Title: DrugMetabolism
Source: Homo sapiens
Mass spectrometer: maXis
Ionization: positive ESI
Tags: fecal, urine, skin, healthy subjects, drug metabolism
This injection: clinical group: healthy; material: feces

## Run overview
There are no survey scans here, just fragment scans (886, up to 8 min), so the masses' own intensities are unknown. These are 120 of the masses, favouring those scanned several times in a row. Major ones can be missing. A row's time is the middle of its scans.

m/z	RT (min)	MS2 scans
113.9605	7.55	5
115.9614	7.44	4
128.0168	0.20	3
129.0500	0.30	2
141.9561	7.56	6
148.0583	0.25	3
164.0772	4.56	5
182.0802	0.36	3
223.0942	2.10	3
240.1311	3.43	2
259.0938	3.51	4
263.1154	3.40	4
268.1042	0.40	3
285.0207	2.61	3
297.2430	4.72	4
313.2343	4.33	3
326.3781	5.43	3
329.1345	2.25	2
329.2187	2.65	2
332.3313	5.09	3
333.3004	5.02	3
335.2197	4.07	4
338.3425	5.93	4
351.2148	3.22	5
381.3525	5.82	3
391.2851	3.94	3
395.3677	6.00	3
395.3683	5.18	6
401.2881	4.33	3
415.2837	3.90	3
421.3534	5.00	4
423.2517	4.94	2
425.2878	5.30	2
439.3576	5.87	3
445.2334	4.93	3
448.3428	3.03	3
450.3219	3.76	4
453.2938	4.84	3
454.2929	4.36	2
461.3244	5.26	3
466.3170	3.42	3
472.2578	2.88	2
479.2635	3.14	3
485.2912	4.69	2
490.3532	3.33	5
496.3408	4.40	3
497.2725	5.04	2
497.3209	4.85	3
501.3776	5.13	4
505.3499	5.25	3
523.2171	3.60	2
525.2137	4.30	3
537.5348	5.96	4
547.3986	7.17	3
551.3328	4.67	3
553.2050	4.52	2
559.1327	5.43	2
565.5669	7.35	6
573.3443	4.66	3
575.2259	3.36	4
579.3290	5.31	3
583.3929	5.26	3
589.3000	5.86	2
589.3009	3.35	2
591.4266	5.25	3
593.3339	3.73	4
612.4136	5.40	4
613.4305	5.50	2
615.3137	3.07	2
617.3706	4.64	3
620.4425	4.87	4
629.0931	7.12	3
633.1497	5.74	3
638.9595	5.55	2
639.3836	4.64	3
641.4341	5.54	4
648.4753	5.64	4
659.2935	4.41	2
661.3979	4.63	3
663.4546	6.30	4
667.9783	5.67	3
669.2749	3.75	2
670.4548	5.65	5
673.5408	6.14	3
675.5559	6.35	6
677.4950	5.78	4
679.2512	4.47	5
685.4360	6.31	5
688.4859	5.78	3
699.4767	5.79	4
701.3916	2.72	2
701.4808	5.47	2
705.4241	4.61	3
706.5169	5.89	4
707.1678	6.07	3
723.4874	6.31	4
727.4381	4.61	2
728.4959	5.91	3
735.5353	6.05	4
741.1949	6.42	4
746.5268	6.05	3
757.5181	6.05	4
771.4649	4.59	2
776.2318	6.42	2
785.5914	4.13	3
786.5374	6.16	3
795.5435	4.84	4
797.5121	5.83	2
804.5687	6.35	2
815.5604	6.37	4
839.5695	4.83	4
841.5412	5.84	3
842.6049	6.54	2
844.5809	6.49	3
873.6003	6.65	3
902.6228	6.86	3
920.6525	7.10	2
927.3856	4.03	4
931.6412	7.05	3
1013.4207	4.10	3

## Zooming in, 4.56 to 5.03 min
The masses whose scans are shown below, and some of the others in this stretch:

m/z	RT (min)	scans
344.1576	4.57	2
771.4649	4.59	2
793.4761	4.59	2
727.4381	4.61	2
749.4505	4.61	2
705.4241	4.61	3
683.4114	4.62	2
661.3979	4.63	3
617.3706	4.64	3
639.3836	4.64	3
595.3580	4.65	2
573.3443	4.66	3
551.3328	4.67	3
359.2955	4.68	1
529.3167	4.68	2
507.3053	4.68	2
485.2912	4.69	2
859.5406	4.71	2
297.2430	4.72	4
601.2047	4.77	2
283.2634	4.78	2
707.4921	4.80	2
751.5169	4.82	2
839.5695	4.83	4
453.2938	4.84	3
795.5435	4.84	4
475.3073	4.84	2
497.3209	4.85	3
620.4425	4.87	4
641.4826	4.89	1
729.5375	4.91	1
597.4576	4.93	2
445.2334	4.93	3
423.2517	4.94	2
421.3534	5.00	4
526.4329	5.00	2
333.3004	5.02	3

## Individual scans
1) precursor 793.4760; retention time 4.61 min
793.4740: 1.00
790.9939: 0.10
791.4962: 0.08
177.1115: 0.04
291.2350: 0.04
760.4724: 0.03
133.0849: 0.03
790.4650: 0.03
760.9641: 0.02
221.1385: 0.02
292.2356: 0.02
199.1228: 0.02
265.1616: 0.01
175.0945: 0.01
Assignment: Best ion formula, uncertain: C36H73O18+.

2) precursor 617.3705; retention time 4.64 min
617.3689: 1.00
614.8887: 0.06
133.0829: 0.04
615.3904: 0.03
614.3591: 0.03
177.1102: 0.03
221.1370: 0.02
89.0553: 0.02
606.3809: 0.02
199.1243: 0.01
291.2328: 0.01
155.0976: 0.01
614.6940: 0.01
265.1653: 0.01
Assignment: Best ion formula, uncertain: C28H57O14+. A better scan would help confirm this.

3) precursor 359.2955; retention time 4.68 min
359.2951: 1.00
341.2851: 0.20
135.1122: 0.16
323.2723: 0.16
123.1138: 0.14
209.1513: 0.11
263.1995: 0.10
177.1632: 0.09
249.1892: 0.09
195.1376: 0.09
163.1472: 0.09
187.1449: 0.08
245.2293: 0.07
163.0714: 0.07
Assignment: [M+H-H2O]+ of C24H40O3; a weak lead is Lithocholic acid, CC(CCC(=O)O)C1CCC2C3CCC4CC(O)CCC4(C)C3CCC12C or something close to it.

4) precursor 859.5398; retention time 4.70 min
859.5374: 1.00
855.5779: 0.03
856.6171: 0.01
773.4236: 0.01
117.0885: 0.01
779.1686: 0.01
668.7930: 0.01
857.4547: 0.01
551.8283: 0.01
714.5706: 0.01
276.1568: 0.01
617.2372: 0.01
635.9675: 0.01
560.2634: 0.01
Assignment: Best ion formula, uncertain: C43H80NaO15+. A better scan would help confirm this.

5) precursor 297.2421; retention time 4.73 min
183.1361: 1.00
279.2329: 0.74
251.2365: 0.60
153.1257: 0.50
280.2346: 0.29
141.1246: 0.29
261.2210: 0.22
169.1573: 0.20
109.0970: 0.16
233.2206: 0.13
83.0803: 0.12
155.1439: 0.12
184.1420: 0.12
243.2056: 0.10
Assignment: Likely formula C18H32O3 ([M+H]+, ion C18H33O3+). Confidence 0.83.
Peaks: 153.1257 C10H17O+ loss of C8H16O2; 155.1439 C10H19O+ loss of C8H14O2; 169.1573 C11H21O+ loss of C7H12O2; 183.1361 C11H19O2+ loss of C7H14O; 251.2365 C17H31O+ loss of CH2O2; 261.2210 C18H29O+ loss of 2 H2O; 279.2329 C18H31O2+ loss of H2O

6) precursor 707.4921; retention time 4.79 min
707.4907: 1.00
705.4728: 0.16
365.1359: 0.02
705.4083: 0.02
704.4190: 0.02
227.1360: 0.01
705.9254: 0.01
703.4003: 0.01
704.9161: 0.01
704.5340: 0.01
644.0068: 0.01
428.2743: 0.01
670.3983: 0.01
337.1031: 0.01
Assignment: The ion is C35H72NaO12+. This ion alone may not settle the call.

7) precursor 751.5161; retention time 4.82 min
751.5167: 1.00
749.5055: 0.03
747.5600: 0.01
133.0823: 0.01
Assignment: The ion is C37H76NaO13+. This ion alone may not settle the call.

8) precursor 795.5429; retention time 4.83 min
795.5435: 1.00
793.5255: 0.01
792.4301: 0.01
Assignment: Best ion formula, uncertain: C39H80NaO14+. This ion alone may not settle the call.

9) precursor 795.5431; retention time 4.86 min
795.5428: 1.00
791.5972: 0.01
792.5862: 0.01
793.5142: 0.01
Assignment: Best ion formula, uncertain: C39H80NaO14+. This ion alone may not settle the call.

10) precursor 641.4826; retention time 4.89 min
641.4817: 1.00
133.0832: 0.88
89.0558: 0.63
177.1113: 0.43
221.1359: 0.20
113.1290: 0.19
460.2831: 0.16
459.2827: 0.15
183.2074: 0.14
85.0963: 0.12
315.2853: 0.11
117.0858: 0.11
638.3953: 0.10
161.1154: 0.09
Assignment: Best ion formula, uncertain: C33H69O11+. A better scan would help confirm this. Much of the strong signal is not assigned to this ion.

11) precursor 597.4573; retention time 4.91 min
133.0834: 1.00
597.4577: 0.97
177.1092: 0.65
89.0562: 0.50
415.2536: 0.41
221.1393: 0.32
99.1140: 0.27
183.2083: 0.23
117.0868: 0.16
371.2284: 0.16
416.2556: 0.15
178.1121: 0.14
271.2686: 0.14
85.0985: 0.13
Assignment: Likely formula C31H64O10 ([M+H]+, ion C31H65O10+). Much of the strong signal is not assigned to this ion.

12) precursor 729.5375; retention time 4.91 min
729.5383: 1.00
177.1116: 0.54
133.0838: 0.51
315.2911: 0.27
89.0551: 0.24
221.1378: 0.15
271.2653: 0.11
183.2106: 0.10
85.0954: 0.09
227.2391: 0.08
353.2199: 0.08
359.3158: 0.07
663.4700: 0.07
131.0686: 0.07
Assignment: [M+H]+ of C37H76O13; a weak lead is CCCCCCCCCCCCCOCCOCCOCCOCCOCCOCCOCCOCCOCCOCCOCCOCCO or something close to it. Confidence 0.50.
Peaks: 131.0686 C6H11O3+; 133.0838 C6H13O3+; 177.1116 C8H17O4+; 183.2106 C13H27+; 221.1378 C10H21O5+; 315.2911 C19H39O3+; 359.3158 C21H43O4+; 663.4700 C35H67O11+; 729.5383 precursor
Candidates for C37H76O13 [M+H]+, with the chance of each: CCCCCCCCCCCCCOCCOCCOCCOCCOCCOCCOCCOCCOCCOCCOCCOCCO 0.36; CC(C)CCCCCCCCCCOCCOCCOCCOCCOCCOCCOCCOCCOCCOCCOCCOCCO 0.06; CCCCCCC(CCCCC)COCCOCCOCCOCCOCCOCCOCCOCCOCCOCCOCCOCCO 0.05; CCCCCCCC(CCCCC)OCCOCCOCCOCCOCCOCCOCCOCCOCCOCCOCCOCCO 0.04; other 0.49

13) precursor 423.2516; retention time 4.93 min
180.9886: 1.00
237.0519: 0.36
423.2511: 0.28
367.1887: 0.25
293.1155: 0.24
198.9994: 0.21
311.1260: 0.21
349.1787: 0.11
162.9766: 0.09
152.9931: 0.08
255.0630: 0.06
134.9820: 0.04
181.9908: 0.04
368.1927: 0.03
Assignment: [M+H]+ of C20H39O7P, probably dibutyl 2-dibutoxyphosphorylbutanedioate, CCCCOC(=O)CC(C(=O)OCCCC)P(=O)(OCCCC)OCCCC. Confidence 0.76.
Peaks: 152.9931 C3H6O5P+; 162.9766 C4H4O5P+; 180.9886 C4H6O6P+; 198.9994 C4H8O7P+; 237.0519 C8H14O6P+ loss of C12H26O; 255.0630 C8H16O7P+ loss of C12H24; 293.1155 C12H22O6P+ loss of C8H18O; 311.1260 C12H24O7P+ loss of C8H16; 349.1787 C16H30O6P+ loss of C4H10O; 367.1887 C16H32O7P+ loss of C4H8; 423.2511 precursor
Candidates for C20H39O7P [M+H]+, with the chance of each: dibutyl 2-dibutoxyphosphorylbutanedioate, CCCCOC(=O)CC(C(=O)OCCCC)P(=O)(OCCCC)OCCCC 0.76; other 0.24

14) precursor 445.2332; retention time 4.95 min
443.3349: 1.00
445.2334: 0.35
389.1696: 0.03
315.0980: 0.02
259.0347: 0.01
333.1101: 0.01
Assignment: Appears at about the same time as scan 13, and together they fit one molecule, C20H39O7P, as [M+H]+ there and [M+Na]+ here. So this ion is probably C20H39NaO7P+.

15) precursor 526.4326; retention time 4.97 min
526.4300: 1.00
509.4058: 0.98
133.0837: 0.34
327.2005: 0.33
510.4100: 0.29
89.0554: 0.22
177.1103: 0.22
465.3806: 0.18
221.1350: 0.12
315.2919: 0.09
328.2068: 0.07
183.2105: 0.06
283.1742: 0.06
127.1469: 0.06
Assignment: Likely formula C27H56O8 ([M+NH4]+, ion C27H60NO8+). Confidence 0.90. Class: Organooxygen compounds.
Peaks: 127.1469 C9H19+; 183.2105 C13H27+; 221.1350 C10H21O5+; 283.1742 C12H27O7+; 327.2005 C14H31O8+ loss of C13H29N; 465.3806 C25H53O7+ loss of C2H7NO; 509.4058 C27H57O8+ loss of NH3; 526.4300 precursor
Candidates for C27H56O8 [M+NH4]+, with the chance of each: CCCCCCCCCCCCCOCCOCCOCCOCCOCCOCCOCCO 0.23; CC(C)CCCCCCCCCCOCCOCCOCCOCCOCCOCCOCCO 0.16; other 0.61

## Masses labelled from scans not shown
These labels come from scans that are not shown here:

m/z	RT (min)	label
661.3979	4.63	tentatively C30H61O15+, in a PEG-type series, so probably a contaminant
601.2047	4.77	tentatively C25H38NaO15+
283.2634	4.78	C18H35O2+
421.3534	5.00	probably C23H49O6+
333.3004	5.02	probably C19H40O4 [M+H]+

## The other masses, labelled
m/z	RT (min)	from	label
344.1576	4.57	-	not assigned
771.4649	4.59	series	probably a PEG-type polymer or detergent, one of a series 44.026 Da apart in neutral mass
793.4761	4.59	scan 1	tentatively C36H73O18+, in a PEG-type series, so probably a contaminant
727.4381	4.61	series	probably a PEG-type polymer or detergent, one of a series 44.026 Da apart in neutral mass
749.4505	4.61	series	probably a PEG-type polymer or detergent, one of a series 44.026 Da apart in neutral mass
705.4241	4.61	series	probably a PEG-type polymer or detergent, one of a series 44.026 Da apart in neutral mass
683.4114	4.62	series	probably a PEG-type polymer or detergent, one of a series 44.026 Da apart in neutral mass
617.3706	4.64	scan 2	tentatively C28H57O14+, in a PEG-type series, so probably a contaminant
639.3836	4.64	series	probably a PEG-type polymer or detergent, one of a series 44.026 Da apart in neutral mass
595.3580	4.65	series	probably a PEG-type polymer or detergent, one of a series 44.026 Da apart in neutral mass
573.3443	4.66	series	probably a PEG-type polymer or detergent, one of a series 44.026 Da apart in neutral mass
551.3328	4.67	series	probably a PEG-type polymer or detergent, one of a series 44.026 Da apart in neutral mass
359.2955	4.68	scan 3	tentatively Lithocholic acid or an isomer, C24H40O3 [M+H-H2O]+
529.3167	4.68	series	probably a PEG-type polymer or detergent, one of a series 44.026 Da apart in neutral mass
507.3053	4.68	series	probably a PEG-type polymer or detergent, one of a series 44.026 Da apart in neutral mass
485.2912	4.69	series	probably a PEG-type polymer or detergent, one of a series 44.026 Da apart in neutral mass
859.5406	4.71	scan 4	tentatively C43H80NaO15+
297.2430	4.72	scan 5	probably C18H32O3 [M+H]+
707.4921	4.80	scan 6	probably C35H72NaO12+
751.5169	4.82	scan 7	probably C37H76NaO13+
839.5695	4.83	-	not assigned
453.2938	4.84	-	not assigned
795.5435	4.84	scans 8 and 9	tentatively C39H80NaO14+
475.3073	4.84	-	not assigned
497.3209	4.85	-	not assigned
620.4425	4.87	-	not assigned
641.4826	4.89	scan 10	tentatively C33H69O11+ (the spectrum may be mixed)
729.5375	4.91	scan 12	tentatively CCCCCCCCCCCCCOCCOCCOCCOCCOCCOCCOCCOCCOCCOCCOCCOCCO or an isomer, C37H76O13 [M+H]+, usually a lab contaminant
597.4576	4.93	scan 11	probably C31H64O10 [M+H]+ (the spectrum may be mixed)
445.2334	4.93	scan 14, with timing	probably [M+Na]+ of the molecule that gives 423.2517 (likely dibutyl 2-dibutoxyphosphorylbutanedioate), usually a lab contaminant
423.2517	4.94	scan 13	likely dibutyl 2-dibutoxyphosphorylbutanedioate, C20H39O7P [M+H]+, usually a lab contaminant
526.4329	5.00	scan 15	probably C27H56O8 [M+NH4]+

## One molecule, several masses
- At 4.94 min, 2 masses probably come from one molecule, likely dibutyl 2-dibutoxyphosphorylbutanedioate (C20H39O7P), usually a lab contaminant: 423.2517 [M+H]+ and 445.2334 [M+Na]+.